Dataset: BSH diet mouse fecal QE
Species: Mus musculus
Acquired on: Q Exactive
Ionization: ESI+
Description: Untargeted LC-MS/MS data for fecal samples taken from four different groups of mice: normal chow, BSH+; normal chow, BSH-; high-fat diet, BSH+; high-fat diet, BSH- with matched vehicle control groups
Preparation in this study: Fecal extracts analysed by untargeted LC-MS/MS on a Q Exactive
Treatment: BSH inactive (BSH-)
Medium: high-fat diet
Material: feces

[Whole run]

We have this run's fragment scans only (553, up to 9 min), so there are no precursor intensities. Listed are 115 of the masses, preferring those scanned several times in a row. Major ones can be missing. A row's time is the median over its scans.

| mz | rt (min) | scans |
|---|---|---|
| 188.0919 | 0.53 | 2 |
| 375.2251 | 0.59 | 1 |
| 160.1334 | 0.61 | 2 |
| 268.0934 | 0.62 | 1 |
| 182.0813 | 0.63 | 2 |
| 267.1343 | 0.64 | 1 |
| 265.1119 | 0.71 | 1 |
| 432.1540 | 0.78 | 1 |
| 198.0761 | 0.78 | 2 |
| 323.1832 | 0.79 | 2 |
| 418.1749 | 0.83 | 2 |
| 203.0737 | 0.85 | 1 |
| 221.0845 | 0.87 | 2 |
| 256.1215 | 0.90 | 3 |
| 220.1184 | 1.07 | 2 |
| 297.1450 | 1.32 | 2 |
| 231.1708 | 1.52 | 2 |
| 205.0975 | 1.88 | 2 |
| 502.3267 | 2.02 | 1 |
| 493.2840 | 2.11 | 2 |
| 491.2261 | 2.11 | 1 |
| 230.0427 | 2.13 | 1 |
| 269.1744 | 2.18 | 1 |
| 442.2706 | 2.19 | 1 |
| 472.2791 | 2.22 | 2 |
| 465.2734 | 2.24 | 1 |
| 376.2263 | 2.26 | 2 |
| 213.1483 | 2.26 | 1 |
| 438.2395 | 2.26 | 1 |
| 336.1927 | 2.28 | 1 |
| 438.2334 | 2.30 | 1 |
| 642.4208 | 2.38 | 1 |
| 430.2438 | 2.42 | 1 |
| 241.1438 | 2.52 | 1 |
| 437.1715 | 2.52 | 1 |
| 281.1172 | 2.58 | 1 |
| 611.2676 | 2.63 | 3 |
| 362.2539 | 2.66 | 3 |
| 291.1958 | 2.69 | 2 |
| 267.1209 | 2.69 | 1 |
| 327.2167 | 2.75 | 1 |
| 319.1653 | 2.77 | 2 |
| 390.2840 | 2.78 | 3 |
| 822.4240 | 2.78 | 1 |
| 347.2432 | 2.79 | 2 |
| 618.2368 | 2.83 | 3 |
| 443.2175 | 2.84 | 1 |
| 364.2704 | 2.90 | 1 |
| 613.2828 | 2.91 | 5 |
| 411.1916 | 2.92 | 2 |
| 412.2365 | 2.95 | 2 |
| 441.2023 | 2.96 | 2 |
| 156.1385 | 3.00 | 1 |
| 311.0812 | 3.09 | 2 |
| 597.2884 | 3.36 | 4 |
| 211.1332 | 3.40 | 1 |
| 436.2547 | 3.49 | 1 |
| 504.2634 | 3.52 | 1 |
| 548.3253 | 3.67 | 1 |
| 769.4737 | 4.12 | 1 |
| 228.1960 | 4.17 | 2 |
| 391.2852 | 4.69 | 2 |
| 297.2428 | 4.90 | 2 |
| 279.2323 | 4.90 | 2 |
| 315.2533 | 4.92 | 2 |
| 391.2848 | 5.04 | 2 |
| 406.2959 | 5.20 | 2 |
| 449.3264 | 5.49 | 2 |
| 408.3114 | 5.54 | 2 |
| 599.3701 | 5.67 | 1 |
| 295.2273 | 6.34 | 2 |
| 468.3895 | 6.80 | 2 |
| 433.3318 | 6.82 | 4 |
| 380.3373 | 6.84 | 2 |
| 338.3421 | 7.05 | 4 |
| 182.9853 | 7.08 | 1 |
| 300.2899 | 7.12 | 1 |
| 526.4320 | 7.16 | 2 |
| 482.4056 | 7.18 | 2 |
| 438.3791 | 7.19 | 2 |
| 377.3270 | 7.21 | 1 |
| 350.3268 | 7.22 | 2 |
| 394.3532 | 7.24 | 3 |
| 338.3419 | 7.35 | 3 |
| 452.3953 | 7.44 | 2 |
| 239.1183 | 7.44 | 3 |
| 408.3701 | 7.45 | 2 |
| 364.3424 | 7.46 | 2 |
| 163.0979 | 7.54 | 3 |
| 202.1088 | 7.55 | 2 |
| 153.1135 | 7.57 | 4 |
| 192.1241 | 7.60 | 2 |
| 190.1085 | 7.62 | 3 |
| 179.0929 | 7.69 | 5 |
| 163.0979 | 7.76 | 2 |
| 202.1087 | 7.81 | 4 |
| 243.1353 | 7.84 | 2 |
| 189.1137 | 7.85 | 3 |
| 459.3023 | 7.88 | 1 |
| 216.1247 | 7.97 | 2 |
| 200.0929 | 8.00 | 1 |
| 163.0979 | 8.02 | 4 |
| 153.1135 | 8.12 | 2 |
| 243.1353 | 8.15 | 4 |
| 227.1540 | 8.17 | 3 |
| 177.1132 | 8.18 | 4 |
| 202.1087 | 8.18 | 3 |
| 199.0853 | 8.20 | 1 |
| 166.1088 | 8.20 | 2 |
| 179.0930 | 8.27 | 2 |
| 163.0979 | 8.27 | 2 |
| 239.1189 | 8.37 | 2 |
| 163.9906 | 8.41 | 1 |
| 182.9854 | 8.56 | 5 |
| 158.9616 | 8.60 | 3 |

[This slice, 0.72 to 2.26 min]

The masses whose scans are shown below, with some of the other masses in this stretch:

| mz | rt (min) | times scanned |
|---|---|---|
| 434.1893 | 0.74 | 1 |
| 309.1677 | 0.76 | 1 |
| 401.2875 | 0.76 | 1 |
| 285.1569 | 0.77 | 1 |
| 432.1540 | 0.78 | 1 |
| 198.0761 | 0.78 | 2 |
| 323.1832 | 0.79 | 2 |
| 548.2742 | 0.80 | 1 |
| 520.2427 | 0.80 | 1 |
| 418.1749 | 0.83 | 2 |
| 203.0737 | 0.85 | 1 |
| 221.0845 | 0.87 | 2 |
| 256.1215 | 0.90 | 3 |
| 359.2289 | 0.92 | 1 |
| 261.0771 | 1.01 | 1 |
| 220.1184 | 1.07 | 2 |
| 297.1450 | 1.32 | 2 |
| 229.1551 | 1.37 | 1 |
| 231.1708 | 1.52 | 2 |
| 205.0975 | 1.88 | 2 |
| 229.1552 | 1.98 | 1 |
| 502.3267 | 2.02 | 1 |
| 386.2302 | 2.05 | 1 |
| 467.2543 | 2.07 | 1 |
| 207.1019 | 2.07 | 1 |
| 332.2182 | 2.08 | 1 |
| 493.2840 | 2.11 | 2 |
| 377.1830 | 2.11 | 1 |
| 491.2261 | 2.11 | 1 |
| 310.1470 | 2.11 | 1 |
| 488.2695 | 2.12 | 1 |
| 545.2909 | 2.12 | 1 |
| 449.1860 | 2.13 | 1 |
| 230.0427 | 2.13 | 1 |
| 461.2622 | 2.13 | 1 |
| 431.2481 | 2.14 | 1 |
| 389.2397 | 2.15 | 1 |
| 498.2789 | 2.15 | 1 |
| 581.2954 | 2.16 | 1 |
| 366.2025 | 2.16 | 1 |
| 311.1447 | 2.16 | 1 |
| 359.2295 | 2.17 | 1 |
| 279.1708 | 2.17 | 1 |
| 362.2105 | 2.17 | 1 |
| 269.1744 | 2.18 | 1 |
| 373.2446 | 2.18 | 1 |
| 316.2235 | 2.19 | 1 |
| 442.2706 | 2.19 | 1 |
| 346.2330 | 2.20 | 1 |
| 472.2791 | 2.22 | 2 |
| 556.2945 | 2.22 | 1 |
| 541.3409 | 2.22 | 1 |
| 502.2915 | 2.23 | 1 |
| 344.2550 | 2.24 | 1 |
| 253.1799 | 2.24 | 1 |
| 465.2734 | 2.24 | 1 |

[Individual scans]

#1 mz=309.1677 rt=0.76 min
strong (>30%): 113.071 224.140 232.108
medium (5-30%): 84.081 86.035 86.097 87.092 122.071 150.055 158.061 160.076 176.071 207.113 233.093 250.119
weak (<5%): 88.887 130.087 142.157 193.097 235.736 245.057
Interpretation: Small ions: 122.071 C6H8N3+, 113.071 C5H9N2O+, 87.092 C4H11N2+, 86.097 C5H12N+, 84.081 C5H10N+. Tentative formulas, best first: C13H21N6O3+, score 0.15. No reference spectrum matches.

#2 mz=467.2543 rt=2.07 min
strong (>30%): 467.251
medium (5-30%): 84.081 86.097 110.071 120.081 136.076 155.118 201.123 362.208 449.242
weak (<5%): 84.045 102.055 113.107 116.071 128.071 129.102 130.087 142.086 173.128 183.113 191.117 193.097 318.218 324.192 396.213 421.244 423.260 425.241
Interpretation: Small ions: 155.118 C8H15N2O+, 136.076 C8H10NO+, 120.081 C8H10N+, 86.097 C5H12N+, 84.081 C5H10N+. Commonly read as 136.076 (tyrosine immonium), 120.081 (phenylalanine immonium), 86.097 (leucine or isoleucine immonium), though other structures fit. Tentative formulas, best first: C19H39N4O7S+, score 0.10. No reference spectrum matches.

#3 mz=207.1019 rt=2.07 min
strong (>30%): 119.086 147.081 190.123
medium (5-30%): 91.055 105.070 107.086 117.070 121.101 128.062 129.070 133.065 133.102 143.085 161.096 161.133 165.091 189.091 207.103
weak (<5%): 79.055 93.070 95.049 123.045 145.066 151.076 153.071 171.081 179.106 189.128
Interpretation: Neutral losses: CH2O2 to 161.096, C2H4O2 to 147.081, CH2O2 + H2O to 143.085. Ion formula C12H15O3+; adduct and structure open. Confidence 1.00.

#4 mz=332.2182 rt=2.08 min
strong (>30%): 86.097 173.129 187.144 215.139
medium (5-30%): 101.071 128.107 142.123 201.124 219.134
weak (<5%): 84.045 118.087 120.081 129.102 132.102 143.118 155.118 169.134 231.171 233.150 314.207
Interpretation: Peaks explained: 215.139 C10H19N2O3+, 187.144 C9H19N2O2+, 173.129 C8H17N2O2+, 86.097 C5H12N+. Ion C15H30N3O5+, likely [M+H]+ of C15H29N3O5; structure open. Confidence 0.97.
Possible structures for C15H29N3O5 [M+H]+ (probability): Thr-Val-Leu, CC(C)CC(NC(=O)C(NC(=O)C(N)C(C)O)C(C)C)C(=O)O: 20%; Thr-Val-Ile, CCC(C)C(NC(=O)C(NC(=O)C(N)C(C)O)C(C)C)C(=O)O: 14%; other: 66%

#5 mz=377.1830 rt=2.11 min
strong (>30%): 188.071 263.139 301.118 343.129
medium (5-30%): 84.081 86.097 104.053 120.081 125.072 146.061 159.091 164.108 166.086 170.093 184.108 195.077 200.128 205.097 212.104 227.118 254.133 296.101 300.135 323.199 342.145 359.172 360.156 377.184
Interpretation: Neutral losses: NH3 to 360.156, H2O to 359.172, H2O + NH3 to 342.145. Fragment formulas: 301.118 C16H17N2O4+, 263.139 C14H19N2O3+, 188.071 C11H10NO2+. Ion formula C18H25N4O5+; adduct and structure open. Confidence 0.94.

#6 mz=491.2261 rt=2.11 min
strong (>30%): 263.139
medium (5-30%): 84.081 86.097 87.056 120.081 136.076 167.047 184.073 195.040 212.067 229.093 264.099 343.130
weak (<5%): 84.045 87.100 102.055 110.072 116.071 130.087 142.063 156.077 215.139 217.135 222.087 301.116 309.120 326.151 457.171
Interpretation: Small ions: 136.076 C8H10NO+, 120.081 C8H10N+, 87.056 C3H7N2O+, 86.097 C5H12N+, 84.081 C5H10N+. No confident formula. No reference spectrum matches.

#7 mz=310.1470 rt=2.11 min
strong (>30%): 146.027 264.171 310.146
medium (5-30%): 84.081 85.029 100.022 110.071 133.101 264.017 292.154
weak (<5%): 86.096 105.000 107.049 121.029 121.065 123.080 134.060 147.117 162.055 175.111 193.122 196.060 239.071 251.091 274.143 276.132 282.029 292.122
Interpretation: Small ions: 133.101 C10H13+, 121.065 C8H9O+, 110.071 C5H8N3+, 85.029 C4H5O2+, 84.081 C5H10N+. Commonly read as 110.071 (histidine immonium), though other structures fit. No confident formula. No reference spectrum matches.

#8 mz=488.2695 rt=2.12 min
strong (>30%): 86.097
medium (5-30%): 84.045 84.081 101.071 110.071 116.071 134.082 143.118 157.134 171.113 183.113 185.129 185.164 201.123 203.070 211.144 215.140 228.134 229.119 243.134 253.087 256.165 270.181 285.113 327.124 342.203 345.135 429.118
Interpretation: Small ions: 171.113 C8H15N2O2+, 157.134 C8H17N2O+, 143.118 C7H15N2O+, 86.097 C5H12N+, 84.081 C5H10N+. Commonly read as 86.097 (leucine or isoleucine immonium), though other structures fit. No confident formula. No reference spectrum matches.

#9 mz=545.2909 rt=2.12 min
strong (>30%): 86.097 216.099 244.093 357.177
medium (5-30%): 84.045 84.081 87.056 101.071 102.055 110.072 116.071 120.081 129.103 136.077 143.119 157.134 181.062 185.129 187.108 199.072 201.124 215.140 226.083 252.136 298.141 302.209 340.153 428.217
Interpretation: Fragment formulas: 244.093 C9H14N3O5+, 86.097 C5H12N+. Ion C23H41N6O9+, likely [M+H]+ of C23H40N6O9; structure open. Confidence 0.90.

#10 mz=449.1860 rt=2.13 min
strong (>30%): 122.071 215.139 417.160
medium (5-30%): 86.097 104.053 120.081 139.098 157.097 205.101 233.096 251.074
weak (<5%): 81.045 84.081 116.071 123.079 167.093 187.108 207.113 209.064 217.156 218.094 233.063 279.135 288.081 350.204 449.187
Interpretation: Neutral losses: CH4O to 417.160. Tentative formulas, best first: C21H29N4O5S+, score 0.65. If right, neutral C21H28N4O5S, [M+H]+. Assuming C21H29N4O5S+: assigned product ions: 417.160 C20H25N4O4S+, 251.074 C13H15O3S+, 215.139 C10H19N2O3+, 157.097 C7H13N2O2+, 139.098 C6H11N4+, 122.071 C6H8N3+. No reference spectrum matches.

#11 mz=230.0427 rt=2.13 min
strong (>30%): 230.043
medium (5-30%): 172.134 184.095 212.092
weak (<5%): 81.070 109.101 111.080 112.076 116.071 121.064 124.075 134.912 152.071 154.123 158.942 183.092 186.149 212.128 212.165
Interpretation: Small ions: 121.064 C8H9O+, 116.071 C5H10NO2+. No confident formula. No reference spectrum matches.

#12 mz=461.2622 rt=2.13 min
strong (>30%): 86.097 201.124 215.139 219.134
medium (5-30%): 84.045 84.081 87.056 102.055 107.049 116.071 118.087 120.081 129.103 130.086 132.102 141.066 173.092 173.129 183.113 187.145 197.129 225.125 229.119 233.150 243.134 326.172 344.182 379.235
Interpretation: Small ions: 173.129 C8H17N2O2+, 102.055 C4H8NO2+, 86.097 C5H12N+, 84.081 C5H10N+, 84.045 C4H6NO+. Commonly read as 86.097 (leucine or isoleucine immonium), 84.081 (lysine or pipecolate immonium), 84.045 (glutamate or glutamine fragment), though other structures fit. No confident formula. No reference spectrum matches.

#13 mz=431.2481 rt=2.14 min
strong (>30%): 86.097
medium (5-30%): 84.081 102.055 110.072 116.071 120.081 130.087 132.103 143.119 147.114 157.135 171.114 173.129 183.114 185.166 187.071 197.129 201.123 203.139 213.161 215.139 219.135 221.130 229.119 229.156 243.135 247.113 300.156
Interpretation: Small ions: 132.103 C6H14NO2+, 130.087 C6H12NO2+, 120.081 C8H10N+, 86.097 C5H12N+, 84.081 C5H10N+. Commonly read as 86.097 (leucine or isoleucine immonium), 84.081 (lysine or pipecolate immonium), though other structures fit. No confident formula. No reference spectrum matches.

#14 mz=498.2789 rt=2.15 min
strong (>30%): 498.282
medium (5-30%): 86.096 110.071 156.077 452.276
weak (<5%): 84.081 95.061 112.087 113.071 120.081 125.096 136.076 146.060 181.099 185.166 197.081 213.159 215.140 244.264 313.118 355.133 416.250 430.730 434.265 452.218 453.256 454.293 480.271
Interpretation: Small ions: 156.077 C6H10N3O2+, 110.071 C5H8N3+, 95.061 C5H7N2+, 86.096 C5H12N+, 84.081 C5H10N+. Commonly read as 110.071 (histidine immonium), 86.096 (leucine or isoleucine immonium), though other structures fit. No confident formula. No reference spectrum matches.

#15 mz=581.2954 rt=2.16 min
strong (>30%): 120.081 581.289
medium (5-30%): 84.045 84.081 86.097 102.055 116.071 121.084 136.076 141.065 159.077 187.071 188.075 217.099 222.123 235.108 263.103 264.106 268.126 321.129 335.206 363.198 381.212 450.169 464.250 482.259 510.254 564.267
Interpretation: Small ions: 159.077 C6H11N2O3+, 136.076 C8H10NO+, 120.081 C8H10N+, 116.071 C5H10NO2+, 86.097 C5H12N+. Commonly read as 120.081 (phenylalanine immonium), 86.097 (leucine or isoleucine immonium), though other structures fit. No confident formula. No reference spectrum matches.

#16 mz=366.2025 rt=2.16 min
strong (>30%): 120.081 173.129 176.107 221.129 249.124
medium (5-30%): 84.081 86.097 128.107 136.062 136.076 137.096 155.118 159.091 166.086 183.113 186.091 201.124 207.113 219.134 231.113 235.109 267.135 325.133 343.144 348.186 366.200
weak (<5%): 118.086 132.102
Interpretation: [M+H]+ of C18H27N3O5; a weak lead is Phe-Thr-Val, CC(C)C(NC(=O)C(NC(=O)C(N)Cc1ccccc1)C(C)O)C(=O)O or something close to it. Confidence 0.56.

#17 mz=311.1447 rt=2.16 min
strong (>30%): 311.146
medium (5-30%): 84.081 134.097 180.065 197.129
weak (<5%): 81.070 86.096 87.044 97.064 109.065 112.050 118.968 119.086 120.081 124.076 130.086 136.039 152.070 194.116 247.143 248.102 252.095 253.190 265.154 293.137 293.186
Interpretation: Small ions: 119.086 C9H11+, 87.044 C4H7O2+, 86.096 C5H12N+, 84.081 C5H10N+, 81.070 C6H9+. Commonly read as 84.081 (lysine or pipecolate immonium), though other structures fit. No confident formula. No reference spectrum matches.

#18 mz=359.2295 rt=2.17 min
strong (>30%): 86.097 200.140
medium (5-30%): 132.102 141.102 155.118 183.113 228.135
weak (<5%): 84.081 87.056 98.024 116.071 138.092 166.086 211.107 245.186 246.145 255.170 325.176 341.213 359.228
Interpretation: [M+H]+ of C16H30N4O5; a weak lead is Asn-Leu-Ile, CCC(C)C(NC(=O)C(CC(C)C)NC(=O)C(N)CC(N)=O)C(=O)O or something close to it. Confidence 0.52. Likely class: Polypeptides.

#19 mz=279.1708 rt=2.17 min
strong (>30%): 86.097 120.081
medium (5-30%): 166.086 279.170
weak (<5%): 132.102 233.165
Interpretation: [M+H]+ of C15H22N2O3; a weak lead is H-Leu-Phe-OH, CC(C)CC(N)C(=O)NC(Cc1ccccc1)C(=O)O or something close to it. Confidence 0.53.

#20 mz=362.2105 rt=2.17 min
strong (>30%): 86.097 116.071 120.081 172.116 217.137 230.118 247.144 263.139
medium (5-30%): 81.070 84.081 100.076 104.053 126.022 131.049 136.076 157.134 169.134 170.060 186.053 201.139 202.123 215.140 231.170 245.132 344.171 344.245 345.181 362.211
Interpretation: Small ions: 169.134 C9H17N2O+, 120.081 C8H10N+, 116.071 C5H10NO2+, 100.076 C5H10NO+, 86.097 C5H12N+. Commonly read as 120.081 (phenylalanine immonium), 86.097 (leucine or isoleucine immonium), though other structures fit. Tentative formulas, best first: C16H32N3O4S+, score 0.31. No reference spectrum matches.

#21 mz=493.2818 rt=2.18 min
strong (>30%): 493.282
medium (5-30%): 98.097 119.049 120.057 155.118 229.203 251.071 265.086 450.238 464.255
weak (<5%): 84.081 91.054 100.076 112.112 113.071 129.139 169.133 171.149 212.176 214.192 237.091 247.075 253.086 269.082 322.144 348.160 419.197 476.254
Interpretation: Neutral losses: NH3 to 476.254. Peaks explained: 464.255 C27H34N3O4+, 265.086 C17H13O3+, 251.071 C16H11O3+, 229.203 C11H25N4O+, 155.118 C8H15N2O+, 98.097 C6H12N+. [M+H]+ of C28H36N4O4; a weak lead is O=C1C2c3cc(ccc3OC2c2ccc(O)cc2)C2CC(O)=NCCCN1CCCCNCCCN2 or something close to it. Confidence 0.52.
Possible structures for C28H36N4O4 [M+H]+ (probability): O=C1C2c3cc(ccc3OC2c2ccc(O)cc2)C2CC(O)=NCCCN1CCCCNCCCN2: 35%; O=C1CC2NCCCNCCCCN(CCCN1)C(=O)C=Cc1ccc(O)c(c1)Oc1ccc2cc1: 12%; O=C1CC2NCCCNCCCCN(CCCN1)C(=O)C1c3c(cccc32)OC1c1ccc(O)cc1: 11%; O=C1CC2NCCCCNCCCN(CCCN1)C(=O)C1c3cc2ccc3OC1c1ccc(O)cc1: 6%; other: 36%

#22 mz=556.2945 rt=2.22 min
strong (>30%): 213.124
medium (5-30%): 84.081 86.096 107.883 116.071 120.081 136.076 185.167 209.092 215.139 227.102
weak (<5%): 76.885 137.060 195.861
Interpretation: Small ions: 136.076 C8H10NO+, 120.081 C8H10N+, 116.071 C5H10NO2+, 86.096 C5H12N+, 84.081 C5H10N+. Commonly read as 136.076 (tyrosine immonium), 86.096 (leucine or isoleucine immonium), though other structures fit. Tentative formulas, best first: C30H43N3O5P+, score 0.16; C31H43ClN3O4+, score 0.09. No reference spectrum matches.

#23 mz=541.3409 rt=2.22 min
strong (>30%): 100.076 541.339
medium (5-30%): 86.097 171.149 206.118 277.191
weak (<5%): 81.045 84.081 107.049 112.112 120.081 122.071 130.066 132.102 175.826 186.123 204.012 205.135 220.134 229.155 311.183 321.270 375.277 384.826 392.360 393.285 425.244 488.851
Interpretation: Assigned product ions: 277.191 C16H25N2O2+, 206.118 C12H16NO2+, 171.149 C9H19N2O+, 100.076 C5H10NO+. Ion C30H45N4O5+, likely [M+H]+ of C30H44N4O5; structure open. Confidence 0.82. Likely class: Phenols.
Possible structures for C30H44N4O5 [M+H]+ (probability): CC(=O)NCCCNCCCCN(CCCNC(=O)CCc1ccc(O)cc1)C(=O)CCc1ccc(O)cc1 (in silico): 20%; other: 80%

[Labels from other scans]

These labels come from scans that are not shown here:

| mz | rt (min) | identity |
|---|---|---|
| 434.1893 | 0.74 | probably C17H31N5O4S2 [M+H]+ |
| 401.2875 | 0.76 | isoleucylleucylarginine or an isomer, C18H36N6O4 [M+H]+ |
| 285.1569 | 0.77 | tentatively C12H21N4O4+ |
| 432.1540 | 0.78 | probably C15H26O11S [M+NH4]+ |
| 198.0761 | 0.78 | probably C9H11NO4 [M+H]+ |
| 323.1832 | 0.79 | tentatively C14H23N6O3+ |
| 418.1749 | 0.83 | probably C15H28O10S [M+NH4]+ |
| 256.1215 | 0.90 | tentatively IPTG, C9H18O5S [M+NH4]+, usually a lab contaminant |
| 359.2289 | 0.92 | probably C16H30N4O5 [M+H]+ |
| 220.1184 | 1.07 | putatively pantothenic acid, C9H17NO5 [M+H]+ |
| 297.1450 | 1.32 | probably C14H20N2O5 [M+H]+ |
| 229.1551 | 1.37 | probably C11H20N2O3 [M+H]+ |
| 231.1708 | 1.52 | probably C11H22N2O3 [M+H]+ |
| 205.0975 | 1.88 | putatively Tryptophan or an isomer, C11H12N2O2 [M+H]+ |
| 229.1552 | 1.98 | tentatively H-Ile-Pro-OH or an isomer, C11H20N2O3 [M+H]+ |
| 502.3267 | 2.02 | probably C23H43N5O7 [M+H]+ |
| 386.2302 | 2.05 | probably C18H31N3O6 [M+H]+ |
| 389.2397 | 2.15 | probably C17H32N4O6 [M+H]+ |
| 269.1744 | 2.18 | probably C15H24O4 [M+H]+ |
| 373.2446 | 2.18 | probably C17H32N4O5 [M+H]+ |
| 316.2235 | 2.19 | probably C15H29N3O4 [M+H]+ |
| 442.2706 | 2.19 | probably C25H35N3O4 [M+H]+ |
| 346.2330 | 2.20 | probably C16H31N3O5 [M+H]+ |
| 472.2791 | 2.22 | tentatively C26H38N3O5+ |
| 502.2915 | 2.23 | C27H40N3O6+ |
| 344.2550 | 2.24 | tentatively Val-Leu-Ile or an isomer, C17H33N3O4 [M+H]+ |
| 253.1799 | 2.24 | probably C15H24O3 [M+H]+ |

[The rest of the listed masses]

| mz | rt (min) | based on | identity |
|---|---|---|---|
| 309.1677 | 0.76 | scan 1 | no label |
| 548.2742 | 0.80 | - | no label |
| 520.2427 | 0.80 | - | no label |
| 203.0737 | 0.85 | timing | probably [M+H-2H2O]+ of the molecule that gives 256.1215 (tentatively IPTG), usually a lab contaminant |
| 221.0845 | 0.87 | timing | probably [M+H-H2O]+ of the molecule that gives 256.1215 (tentatively IPTG), usually a lab contaminant |
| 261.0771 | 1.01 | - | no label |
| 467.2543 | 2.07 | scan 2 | no label |
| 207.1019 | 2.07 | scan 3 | C12H15O3+ |
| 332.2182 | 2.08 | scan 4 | probably C15H29N3O5 [M+H]+ |
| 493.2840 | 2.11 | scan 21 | tentatively O=C1C2c3cc(ccc3OC2c2ccc(O)cc2)C2CC(O)=NCCCN1CCCCNCCCN2 or an isomer, C28H36N4O4 [M+H]+ |
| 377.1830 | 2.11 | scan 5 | C18H25N4O5+ |
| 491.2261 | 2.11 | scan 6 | no label |
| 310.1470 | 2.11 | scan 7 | no label |
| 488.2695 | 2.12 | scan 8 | no label |
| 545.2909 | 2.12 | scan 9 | probably C23H40N6O9 [M+H]+ |
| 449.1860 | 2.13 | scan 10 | no label |
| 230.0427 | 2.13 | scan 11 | no label |
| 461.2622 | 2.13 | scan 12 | no label |
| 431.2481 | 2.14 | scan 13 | no label |
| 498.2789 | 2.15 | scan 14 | no label |
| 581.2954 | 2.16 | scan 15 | no label |
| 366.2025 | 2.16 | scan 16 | tentatively Phe-Thr-Val or an isomer, C18H27N3O5 [M+H]+ |
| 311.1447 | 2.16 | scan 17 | no label |
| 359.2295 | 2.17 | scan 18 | tentatively Asn-Leu-Ile or an isomer, C16H30N4O5 [M+H]+ |
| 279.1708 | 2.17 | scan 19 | tentatively H-Leu-Phe-OH or an isomer, C15H22N2O3 [M+H]+ |
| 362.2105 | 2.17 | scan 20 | no label |
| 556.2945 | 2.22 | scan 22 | no label |
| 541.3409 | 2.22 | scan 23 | probably C30H44N4O5 [M+H]+ |
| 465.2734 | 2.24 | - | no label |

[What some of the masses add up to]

- At 0.90 min, 3 masses probably come from one molecule, tentatively IPTG (C9H18O5S), usually a lab contaminant: 256.1215 [M+NH4]+, 221.0845 [M+H-H2O]+ and 203.0737 [M+H-2H2O]+.